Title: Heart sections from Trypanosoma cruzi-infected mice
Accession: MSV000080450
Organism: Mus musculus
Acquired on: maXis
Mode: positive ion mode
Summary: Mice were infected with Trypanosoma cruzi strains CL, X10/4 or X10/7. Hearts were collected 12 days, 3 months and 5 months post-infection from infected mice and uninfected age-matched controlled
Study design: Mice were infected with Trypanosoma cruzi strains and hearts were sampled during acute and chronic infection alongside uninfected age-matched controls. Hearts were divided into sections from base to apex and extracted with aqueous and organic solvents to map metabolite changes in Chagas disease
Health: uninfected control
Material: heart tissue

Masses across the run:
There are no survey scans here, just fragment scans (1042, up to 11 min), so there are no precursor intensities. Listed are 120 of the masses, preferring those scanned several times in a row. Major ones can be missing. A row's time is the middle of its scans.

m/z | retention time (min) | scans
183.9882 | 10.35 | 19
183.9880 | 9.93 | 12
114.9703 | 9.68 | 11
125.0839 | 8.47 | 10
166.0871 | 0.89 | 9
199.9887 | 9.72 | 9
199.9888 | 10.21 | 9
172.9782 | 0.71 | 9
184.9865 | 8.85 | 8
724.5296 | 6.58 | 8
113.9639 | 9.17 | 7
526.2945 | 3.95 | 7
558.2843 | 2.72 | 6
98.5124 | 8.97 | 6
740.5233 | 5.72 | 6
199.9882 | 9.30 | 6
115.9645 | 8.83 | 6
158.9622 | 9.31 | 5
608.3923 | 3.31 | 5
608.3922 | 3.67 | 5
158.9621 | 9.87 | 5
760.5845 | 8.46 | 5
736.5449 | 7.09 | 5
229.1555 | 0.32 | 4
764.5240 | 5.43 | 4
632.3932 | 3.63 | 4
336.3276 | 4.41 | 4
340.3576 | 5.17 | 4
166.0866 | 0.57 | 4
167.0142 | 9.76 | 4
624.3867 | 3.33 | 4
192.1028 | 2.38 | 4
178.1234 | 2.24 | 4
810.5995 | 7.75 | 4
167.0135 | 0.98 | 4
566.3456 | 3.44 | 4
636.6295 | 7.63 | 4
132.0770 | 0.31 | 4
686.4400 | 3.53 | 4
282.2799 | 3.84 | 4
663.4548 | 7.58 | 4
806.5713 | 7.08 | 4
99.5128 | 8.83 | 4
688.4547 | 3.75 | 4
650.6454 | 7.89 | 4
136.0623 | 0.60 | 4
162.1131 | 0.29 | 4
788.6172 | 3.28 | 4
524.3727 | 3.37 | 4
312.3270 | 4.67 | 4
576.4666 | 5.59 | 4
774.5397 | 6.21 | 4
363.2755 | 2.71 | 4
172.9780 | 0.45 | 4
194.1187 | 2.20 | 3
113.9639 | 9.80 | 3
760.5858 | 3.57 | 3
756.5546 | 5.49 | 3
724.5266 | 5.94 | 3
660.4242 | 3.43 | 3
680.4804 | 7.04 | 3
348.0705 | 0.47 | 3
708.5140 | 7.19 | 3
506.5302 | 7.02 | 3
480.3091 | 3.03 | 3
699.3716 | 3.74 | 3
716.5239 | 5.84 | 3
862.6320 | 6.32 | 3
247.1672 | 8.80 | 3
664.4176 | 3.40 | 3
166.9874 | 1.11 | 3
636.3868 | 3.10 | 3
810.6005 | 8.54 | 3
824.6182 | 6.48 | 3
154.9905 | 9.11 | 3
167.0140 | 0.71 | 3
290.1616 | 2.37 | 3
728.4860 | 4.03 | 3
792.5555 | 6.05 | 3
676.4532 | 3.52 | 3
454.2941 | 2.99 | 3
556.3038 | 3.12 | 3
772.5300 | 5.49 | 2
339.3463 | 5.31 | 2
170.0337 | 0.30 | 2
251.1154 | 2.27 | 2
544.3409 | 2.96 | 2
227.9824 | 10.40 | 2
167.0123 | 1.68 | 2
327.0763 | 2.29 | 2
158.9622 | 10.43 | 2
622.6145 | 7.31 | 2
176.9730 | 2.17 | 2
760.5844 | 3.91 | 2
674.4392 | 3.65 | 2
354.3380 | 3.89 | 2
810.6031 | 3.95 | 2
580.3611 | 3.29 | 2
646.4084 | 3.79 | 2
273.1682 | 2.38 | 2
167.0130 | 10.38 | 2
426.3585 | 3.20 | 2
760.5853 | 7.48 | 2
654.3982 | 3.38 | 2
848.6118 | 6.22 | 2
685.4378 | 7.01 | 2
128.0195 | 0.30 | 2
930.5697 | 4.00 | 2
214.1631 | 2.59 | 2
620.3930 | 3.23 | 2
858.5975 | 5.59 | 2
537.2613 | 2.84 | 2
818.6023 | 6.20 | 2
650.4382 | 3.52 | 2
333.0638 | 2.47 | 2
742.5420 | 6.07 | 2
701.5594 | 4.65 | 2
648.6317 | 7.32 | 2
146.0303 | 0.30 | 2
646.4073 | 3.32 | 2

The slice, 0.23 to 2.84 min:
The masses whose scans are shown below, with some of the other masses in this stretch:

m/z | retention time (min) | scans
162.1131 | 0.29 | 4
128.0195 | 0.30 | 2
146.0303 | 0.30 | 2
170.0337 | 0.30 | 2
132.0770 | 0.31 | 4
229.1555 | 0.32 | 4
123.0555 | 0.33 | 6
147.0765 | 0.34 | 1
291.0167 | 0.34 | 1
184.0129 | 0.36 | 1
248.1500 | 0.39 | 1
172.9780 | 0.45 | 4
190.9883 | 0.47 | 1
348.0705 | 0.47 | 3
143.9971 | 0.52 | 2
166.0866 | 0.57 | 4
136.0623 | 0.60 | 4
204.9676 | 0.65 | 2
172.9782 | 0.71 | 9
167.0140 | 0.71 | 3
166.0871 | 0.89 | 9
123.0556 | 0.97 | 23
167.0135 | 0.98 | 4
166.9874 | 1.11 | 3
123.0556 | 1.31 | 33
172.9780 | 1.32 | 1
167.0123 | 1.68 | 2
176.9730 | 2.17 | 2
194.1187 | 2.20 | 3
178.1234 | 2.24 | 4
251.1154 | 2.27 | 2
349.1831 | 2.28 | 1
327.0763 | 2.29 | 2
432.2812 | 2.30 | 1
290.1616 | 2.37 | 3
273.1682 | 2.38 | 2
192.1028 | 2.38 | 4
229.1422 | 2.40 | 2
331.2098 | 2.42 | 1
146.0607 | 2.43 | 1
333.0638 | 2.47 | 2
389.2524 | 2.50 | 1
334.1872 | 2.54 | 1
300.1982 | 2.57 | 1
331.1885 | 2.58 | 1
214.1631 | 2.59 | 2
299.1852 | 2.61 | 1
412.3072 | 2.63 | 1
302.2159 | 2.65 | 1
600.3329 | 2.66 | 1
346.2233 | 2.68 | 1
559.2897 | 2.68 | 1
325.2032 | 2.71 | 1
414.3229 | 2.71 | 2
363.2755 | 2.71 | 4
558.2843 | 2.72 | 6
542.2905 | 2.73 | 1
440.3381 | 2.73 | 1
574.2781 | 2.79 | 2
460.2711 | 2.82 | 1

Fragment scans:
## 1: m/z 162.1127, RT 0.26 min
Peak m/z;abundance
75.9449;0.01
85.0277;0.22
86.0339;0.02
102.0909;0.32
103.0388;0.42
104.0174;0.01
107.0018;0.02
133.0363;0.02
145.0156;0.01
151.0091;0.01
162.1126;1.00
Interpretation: Ion formula C7H16NO3+; adduct and structure open. Confidence 1.00.
Peaks: 162.1126 C7H16NO3+ (precursor); 103.0388 C4H7O3+ (loss of C3H9N); 102.0909 C5H12NO+ (loss of C2H4O2); 85.0277 C4H5O2+

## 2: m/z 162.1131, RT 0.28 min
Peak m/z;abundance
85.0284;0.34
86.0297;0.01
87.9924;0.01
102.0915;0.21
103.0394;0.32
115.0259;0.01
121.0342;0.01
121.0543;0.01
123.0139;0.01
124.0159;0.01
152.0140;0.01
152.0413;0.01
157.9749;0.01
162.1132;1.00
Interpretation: Ion formula C7H16NO3+; adduct and structure open. Confidence 1.00.
Peaks: 162.1132 C7H16NO3+ (precursor); 103.0394 C4H7O3+ (loss of C3H9N); 102.0915 C5H12NO+ (loss of C2H4O2); 85.0284 C4H5O2+

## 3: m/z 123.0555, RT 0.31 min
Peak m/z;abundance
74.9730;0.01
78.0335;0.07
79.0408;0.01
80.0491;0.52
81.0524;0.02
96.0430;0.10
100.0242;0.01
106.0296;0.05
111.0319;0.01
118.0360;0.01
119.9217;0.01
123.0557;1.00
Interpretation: C6H6N2O, seen as [M+H]+; assigned to Nicotinamide, NC(=O)c1cccnc1. Confidence 0.91. Class: Pyridines and derivatives.
Structure candidates for C6H6N2O [M+H]+, most likely first: 0.91 Nicotinamide, NC(=O)c1cccnc1; 0.09 none of these
Peaks: 123.0557 C6H7N2O+ (precursor); 106.0296 C6H4NO+ (loss of NH3); 80.0491 C5H6N+ (loss of HNCO); 78.0335 C5H4N+ (loss of CH3NO)

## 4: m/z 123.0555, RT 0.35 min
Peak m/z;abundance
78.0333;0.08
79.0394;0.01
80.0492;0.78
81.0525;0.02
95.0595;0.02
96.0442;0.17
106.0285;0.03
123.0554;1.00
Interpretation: Ion formula C6H7N2O+; adduct and structure open. Confidence 1.00. Class: Pyridines and derivatives.
Peaks: 123.0554 C6H7N2O+ (precursor); 106.0285 C6H4NO+ (loss of NH3); 96.0442 C5H6NO+ (loss of HCN); 80.0492 C5H6N+ (loss of HNCO); 78.0333 C5H4N+ (loss of CH3NO)

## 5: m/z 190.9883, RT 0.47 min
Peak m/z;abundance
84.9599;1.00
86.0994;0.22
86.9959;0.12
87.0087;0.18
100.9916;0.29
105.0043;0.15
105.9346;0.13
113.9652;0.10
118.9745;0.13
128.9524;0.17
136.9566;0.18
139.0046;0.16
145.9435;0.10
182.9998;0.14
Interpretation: Mass differences fit 3 H2O to 136.9566. Low-mass fragments fit 87.0087 C3H3O3+.

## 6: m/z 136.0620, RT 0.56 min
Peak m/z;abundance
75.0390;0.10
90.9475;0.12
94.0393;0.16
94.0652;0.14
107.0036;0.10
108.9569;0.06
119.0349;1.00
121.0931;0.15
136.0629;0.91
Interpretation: Ion formula C5H6N5+; adduct and structure open. May be an in-source fragment. Confidence 1.00.
Peaks: 136.0629 C5H6N5+ (precursor); 119.0349 C5H3N4+ (loss of NH3); 94.0393 C4H4N3+ (loss of CH2N2)

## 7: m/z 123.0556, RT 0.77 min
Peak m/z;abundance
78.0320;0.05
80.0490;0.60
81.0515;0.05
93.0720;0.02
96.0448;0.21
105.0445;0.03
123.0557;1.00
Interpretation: C6H6N2O, seen as [M+H]+; assigned to Nicotinamide, NC(=O)c1cccnc1. Confidence 0.90. Class: Pyridines and derivatives.
Structure candidates for C6H6N2O [M+H]+, most likely first: 0.90 Nicotinamide, NC(=O)c1cccnc1; 0.10 none of these
Peaks: 123.0557 C6H7N2O+ (precursor); 105.0445 C6H5N2+ (loss of H2O); 96.0448 C5H6NO+ (loss of HCN); 80.0490 C5H6N+ (loss of HNCO)

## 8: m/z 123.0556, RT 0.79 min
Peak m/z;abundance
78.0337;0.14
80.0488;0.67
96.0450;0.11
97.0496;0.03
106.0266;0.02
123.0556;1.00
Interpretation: C6H6N2O, seen as [M+H]+; assigned to Nicotinamide, NC(=O)c1cccnc1. Confidence 0.90. Class: Pyridines and derivatives.
Structure candidates for C6H6N2O [M+H]+, most likely first: 0.90 Nicotinamide, NC(=O)c1cccnc1; 0.10 none of these
Peaks: 123.0556 C6H7N2O+ (precursor); 96.0450 C5H6NO+ (loss of HCN); 80.0488 C5H6N+ (loss of HNCO); 78.0337 C5H4N+ (loss of CH3NO)

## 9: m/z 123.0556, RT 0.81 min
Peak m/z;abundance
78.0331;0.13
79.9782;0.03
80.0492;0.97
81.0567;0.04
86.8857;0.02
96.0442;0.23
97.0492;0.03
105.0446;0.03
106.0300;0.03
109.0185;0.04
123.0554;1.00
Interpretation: C6H6N2O, seen as [M+H]+; assigned to Nicotinamide, NC(=O)c1cccnc1. Confidence 0.90. Class: Pyridines and derivatives.
Structure candidates for C6H6N2O [M+H]+, most likely first: 0.90 Nicotinamide, NC(=O)c1cccnc1; 0.10 none of these
Peaks: 123.0554 C6H7N2O+ (precursor); 96.0442 C5H6NO+ (loss of HCN); 80.0492 C5H6N+ (loss of HNCO); 78.0331 C5H4N+ (loss of CH3NO)

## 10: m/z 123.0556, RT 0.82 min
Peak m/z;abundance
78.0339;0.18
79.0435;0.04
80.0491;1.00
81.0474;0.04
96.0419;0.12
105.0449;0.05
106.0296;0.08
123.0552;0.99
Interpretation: C6H6N2O, seen as [M+H]+; assigned to Nicotinamide, NC(=O)c1cccnc1. Confidence 0.90. Class: Pyridines and derivatives.
Structure candidates for C6H6N2O [M+H]+, most likely first: 0.90 Nicotinamide, NC(=O)c1cccnc1; 0.10 none of these
Peaks: 123.0552 C6H7N2O+ (precursor); 106.0296 C6H4NO+ (loss of NH3); 105.0449 C6H5N2+ (loss of H2O); 80.0491 C5H6N+ (loss of HNCO); 78.0339 C5H4N+ (loss of CH3NO)

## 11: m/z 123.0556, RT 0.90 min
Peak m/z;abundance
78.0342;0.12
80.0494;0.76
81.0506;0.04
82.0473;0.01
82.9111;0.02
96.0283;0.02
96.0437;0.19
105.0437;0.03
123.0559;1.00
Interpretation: C6H6N2O, seen as [M+H]+; assigned to Nicotinamide, NC(=O)c1cccnc1. Confidence 0.90. Class: Pyridines and derivatives.
Structure candidates for C6H6N2O [M+H]+, most likely first: 0.90 Nicotinamide, NC(=O)c1cccnc1; 0.10 none of these
Peaks: 123.0559 C6H7N2O+ (precursor); 105.0437 C6H5N2+ (loss of H2O); 96.0437 C5H6NO+ (loss of HCN); 80.0494 C5H6N+ (loss of HNCO); 78.0342 C5H4N+ (loss of CH3NO)

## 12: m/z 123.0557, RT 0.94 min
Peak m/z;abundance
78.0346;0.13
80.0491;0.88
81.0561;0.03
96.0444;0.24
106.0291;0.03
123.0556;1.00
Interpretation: C6H6N2O, seen as [M+H]+; assigned to Nicotinamide, NC(=O)c1cccnc1. Confidence 0.91.
Structure candidates for C6H6N2O [M+H]+, most likely first: 0.91 Nicotinamide, NC(=O)c1cccnc1; 0.09 none of these
Peaks: 123.0556 C6H7N2O+ (precursor); 96.0444 C5H6NO+ (loss of HCN); 80.0491 C5H6N+ (loss of HNCO); 78.0346 C5H4N+ (loss of CH3NO)

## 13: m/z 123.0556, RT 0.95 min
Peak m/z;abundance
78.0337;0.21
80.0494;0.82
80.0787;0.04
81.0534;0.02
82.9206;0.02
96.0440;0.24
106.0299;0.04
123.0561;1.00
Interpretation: C6H6N2O, seen as [M+H]+; assigned to Nicotinamide, NC(=O)c1cccnc1. Confidence 0.90.
Structure candidates for C6H6N2O [M+H]+, most likely first: 0.90 Nicotinamide, NC(=O)c1cccnc1; 0.10 none of these
Peaks: 123.0561 C6H7N2O+ (precursor); 96.0440 C5H6NO+ (loss of HCN); 80.0494 C5H6N+ (loss of HNCO); 78.0337 C5H4N+ (loss of CH3NO)

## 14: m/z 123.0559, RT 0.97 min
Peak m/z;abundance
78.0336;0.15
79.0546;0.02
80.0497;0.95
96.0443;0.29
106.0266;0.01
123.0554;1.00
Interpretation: C6H6N2O, seen as [M+H]+; assigned to Nicotinamide, NC(=O)c1cccnc1. Confidence 0.90. Class: Pyridines and derivatives.
Structure candidates for C6H6N2O [M+H]+, most likely first: 0.90 Nicotinamide, NC(=O)c1cccnc1; 0.10 none of these
Peaks: 123.0554 C6H7N2O+ (precursor); 96.0443 C5H6NO+ (loss of HCN); 80.0497 C5H6N+ (loss of HNCO); 78.0336 C5H4N+ (loss of CH3NO)

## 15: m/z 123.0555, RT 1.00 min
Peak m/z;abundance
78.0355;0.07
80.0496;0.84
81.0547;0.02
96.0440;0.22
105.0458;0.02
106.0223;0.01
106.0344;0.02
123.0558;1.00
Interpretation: C6H6N2O, seen as [M+H]+; assigned to Nicotinamide, NC(=O)c1cccnc1. Confidence 0.90. Class: Pyridines and derivatives.
Structure candidates for C6H6N2O [M+H]+, most likely first: 0.90 Nicotinamide, NC(=O)c1cccnc1; 0.10 none of these
Peaks: 123.0558 C6H7N2O+ (precursor); 96.0440 C5H6NO+ (loss of HCN); 80.0496 C5H6N+ (loss of HNCO)

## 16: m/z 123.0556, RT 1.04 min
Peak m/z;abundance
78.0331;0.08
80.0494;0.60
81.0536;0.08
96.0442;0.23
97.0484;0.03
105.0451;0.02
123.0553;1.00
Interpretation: C6H6N2O, seen as [M+H]+; assigned to Nicotinamide, NC(=O)c1cccnc1. Confidence 0.91. Class: Pyridines and derivatives.
Structure candidates for C6H6N2O [M+H]+, most likely first: 0.91 Nicotinamide, NC(=O)c1cccnc1; 0.09 none of these
Peaks: 123.0553 C6H7N2O+ (precursor); 96.0442 C5H6NO+ (loss of HCN); 80.0494 C5H6N+ (loss of HNCO); 78.0331 C5H4N+ (loss of CH3NO)

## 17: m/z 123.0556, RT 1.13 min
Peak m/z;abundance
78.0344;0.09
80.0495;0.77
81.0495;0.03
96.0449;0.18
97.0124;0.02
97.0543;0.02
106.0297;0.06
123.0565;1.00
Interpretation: C6H6N2O, seen as [M+H]+; assigned to Nicotinamide, NC(=O)c1cccnc1. Confidence 0.90. Class: Pyridines and derivatives.
Structure candidates for C6H6N2O [M+H]+, most likely first: 0.90 Nicotinamide, NC(=O)c1cccnc1; 0.10 none of these
Peaks: 123.0565 C6H7N2O+ (precursor); 106.0297 C6H4NO+ (loss of NH3); 96.0449 C5H6NO+ (loss of HCN); 80.0495 C5H6N+ (loss of HNCO); 78.0344 C5H4N+ (loss of CH3NO)

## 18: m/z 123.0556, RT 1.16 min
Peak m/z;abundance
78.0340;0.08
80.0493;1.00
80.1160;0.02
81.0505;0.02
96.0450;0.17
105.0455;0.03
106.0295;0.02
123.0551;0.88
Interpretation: C6H6N2O, seen as [M+H]+; assigned to Nicotinamide, NC(=O)c1cccnc1. Confidence 0.90.
Structure candidates for C6H6N2O [M+H]+, most likely first: 0.90 Nicotinamide, NC(=O)c1cccnc1; 0.10 none of these
Peaks: 123.0551 C6H7N2O+ (precursor); 96.0450 C5H6NO+ (loss of HCN); 80.0493 C5H6N+ (loss of HNCO); 78.0340 C5H4N+ (loss of CH3NO)

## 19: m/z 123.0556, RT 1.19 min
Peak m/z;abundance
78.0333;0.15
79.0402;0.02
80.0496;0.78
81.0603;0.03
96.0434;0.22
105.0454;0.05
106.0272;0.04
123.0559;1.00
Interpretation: C6H6N2O, seen as [M+H]+; assigned to Nicotinamide, NC(=O)c1cccnc1. Confidence 0.91. Class: Pyridines and derivatives.
Structure candidates for C6H6N2O [M+H]+, most likely first: 0.91 Nicotinamide, NC(=O)c1cccnc1; 0.09 none of these
Peaks: 123.0559 C6H7N2O+ (precursor); 105.0454 C6H5N2+ (loss of H2O); 96.0434 C5H6NO+ (loss of HCN); 80.0496 C5H6N+ (loss of HNCO); 78.0333 C5H4N+ (loss of CH3NO)

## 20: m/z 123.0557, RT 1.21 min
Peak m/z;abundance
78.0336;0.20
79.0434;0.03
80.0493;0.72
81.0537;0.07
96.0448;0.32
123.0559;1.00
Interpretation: C6H6N2O, seen as [M+H]+; assigned to Nicotinamide, NC(=O)c1cccnc1. Confidence 0.91. Class: Pyridines and derivatives.
Structure candidates for C6H6N2O [M+H]+, most likely first: 0.91 Nicotinamide, NC(=O)c1cccnc1; 0.09 none of these
Peaks: 123.0559 C6H7N2O+ (precursor); 96.0448 C5H6NO+ (loss of HCN); 80.0493 C5H6N+ (loss of HNCO); 78.0336 C5H4N+ (loss of CH3NO)

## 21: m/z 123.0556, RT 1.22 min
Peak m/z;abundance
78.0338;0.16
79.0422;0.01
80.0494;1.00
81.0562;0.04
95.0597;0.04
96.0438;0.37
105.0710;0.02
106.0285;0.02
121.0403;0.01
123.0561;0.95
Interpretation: C6H6N2O, seen as [M+H]+; assigned to Nicotinamide, NC(=O)c1cccnc1. Confidence 0.90. Class: Pyridines and derivatives.
Structure candidates for C6H6N2O [M+H]+, most likely first: 0.90 Nicotinamide, NC(=O)c1cccnc1; 0.10 none of these
Peaks: 123.0561 C6H7N2O+ (precursor); 96.0438 C5H6NO+ (loss of HCN); 80.0494 C5H6N+ (loss of HNCO); 78.0338 C5H4N+ (loss of CH3NO)

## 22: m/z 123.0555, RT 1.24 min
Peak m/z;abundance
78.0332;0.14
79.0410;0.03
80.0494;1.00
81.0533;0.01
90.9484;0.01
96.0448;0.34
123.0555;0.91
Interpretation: C6H6N2O, seen as [M+H]+; assigned to Nicotinamide, NC(=O)c1cccnc1. Confidence 0.90. Class: Pyridines and derivatives.
Structure candidates for C6H6N2O [M+H]+, most likely first: 0.90 Nicotinamide, NC(=O)c1cccnc1; 0.10 none of these
Peaks: 123.0555 C6H7N2O+ (precursor); 96.0448 C5H6NO+ (loss of HCN); 80.0494 C5H6N+ (loss of HNCO); 78.0332 C5H4N+ (loss of CH3NO)

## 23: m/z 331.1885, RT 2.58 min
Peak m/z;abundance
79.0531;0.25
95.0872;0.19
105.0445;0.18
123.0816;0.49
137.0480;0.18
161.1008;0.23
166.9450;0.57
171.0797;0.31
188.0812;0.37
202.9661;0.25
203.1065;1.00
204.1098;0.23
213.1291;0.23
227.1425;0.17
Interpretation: Ion formula C20H27O4+; adduct and structure open. A better scan would help confirm this.

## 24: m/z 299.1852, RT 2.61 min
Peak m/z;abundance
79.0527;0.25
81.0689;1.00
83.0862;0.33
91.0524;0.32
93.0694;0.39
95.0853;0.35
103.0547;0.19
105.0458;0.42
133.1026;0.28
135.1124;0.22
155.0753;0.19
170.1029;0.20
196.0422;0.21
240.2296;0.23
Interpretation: Tentative composition C16H27O5+. Much of the strong signal is not assigned to this ion.

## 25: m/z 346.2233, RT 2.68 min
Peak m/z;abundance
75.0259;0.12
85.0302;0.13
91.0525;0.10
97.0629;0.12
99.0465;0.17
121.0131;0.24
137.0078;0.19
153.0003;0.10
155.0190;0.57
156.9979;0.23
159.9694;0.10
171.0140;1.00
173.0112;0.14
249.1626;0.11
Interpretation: Tentative composition C17H32NO6+. The call may need more than this one scan. Much of the strong signal is not assigned to this ion.

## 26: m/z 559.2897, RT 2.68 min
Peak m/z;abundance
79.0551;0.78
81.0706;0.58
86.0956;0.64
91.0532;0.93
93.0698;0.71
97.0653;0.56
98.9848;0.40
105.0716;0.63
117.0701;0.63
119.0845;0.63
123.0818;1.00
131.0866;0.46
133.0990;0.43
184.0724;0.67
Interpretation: Low-mass fragments fit 131.0866 C10H11+, 117.0701 C9H9+, 97.0653 C6H9O+, 93.0698 C7H9+, 86.0956 C5H12N+, 81.0706 C6H9+, 79.0551 C6H7+.

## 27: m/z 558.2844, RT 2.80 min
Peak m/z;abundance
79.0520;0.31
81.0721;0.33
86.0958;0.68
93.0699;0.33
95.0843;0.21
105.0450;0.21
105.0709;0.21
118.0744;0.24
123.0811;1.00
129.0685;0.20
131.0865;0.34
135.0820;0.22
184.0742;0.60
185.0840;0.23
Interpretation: Low-mass fragments fit 131.0865 C10H11+, 123.0811 C8H11O+, 105.0709 C8H9+, 93.0699 C7H9+, 86.0958 C5H12N+.

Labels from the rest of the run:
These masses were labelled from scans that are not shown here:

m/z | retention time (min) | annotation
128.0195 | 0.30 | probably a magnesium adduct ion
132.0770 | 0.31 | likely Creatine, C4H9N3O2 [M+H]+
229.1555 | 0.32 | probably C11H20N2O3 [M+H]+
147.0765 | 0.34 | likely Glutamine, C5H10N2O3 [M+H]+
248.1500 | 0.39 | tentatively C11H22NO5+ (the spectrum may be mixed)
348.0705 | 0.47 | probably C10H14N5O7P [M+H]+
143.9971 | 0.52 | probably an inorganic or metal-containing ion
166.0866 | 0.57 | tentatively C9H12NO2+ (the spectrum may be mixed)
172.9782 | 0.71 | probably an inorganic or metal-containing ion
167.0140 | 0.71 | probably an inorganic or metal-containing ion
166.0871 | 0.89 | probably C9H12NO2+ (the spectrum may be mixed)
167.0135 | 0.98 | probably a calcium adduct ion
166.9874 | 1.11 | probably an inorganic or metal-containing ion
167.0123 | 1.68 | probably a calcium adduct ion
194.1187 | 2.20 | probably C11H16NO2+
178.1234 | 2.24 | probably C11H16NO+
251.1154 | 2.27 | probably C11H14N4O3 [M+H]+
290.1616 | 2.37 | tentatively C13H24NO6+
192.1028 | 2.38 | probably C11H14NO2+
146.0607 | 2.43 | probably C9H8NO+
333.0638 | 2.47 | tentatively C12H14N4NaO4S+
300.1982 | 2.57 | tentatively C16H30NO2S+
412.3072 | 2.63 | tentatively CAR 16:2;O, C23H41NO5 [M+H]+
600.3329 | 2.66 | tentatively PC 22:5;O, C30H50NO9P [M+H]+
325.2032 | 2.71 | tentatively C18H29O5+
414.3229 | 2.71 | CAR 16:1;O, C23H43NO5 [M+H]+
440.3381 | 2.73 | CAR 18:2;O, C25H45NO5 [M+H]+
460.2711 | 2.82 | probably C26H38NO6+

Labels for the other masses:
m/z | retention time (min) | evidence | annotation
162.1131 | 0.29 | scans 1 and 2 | C7H16NO3+
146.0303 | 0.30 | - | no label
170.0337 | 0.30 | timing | probably [M+K]+ of the molecule that gives 132.0770 (likely Creatine)
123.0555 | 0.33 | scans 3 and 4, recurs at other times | Nicotinamide, C6H6N2O [M+H]+ (perhaps background, or a peak's tail)
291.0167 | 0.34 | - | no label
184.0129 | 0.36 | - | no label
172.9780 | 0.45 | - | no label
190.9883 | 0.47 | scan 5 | no label
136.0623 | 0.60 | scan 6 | C5H6N5+
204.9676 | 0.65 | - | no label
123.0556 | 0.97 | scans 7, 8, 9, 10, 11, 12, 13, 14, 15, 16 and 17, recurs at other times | Nicotinamide, C6H6N2O [M+H]+ (perhaps background, or a peak's tail)
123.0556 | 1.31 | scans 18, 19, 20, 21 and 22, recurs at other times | Nicotinamide, C6H6N2O [M+H]+ (perhaps background, or a peak's tail)
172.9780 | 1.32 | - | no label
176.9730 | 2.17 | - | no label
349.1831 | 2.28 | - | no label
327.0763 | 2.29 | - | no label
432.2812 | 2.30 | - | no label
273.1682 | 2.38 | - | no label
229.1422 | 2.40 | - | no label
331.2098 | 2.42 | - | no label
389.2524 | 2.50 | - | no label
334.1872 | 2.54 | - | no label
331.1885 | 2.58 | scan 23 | probably C20H27O4+
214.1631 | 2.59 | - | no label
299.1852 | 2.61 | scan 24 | tentatively C16H27O5+ (the spectrum may be mixed)
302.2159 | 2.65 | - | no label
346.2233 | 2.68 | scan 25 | tentatively C17H32NO6+ (the spectrum may be mixed)
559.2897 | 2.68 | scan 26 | no label
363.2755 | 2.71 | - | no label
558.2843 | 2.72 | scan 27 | no label
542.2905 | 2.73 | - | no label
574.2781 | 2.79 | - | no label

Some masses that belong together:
- At 0.31 min, 2 masses probably come from one molecule, likely Creatine (C4H9N3O2): 132.0770 [M+H]+ and 170.0337 [M+K]+.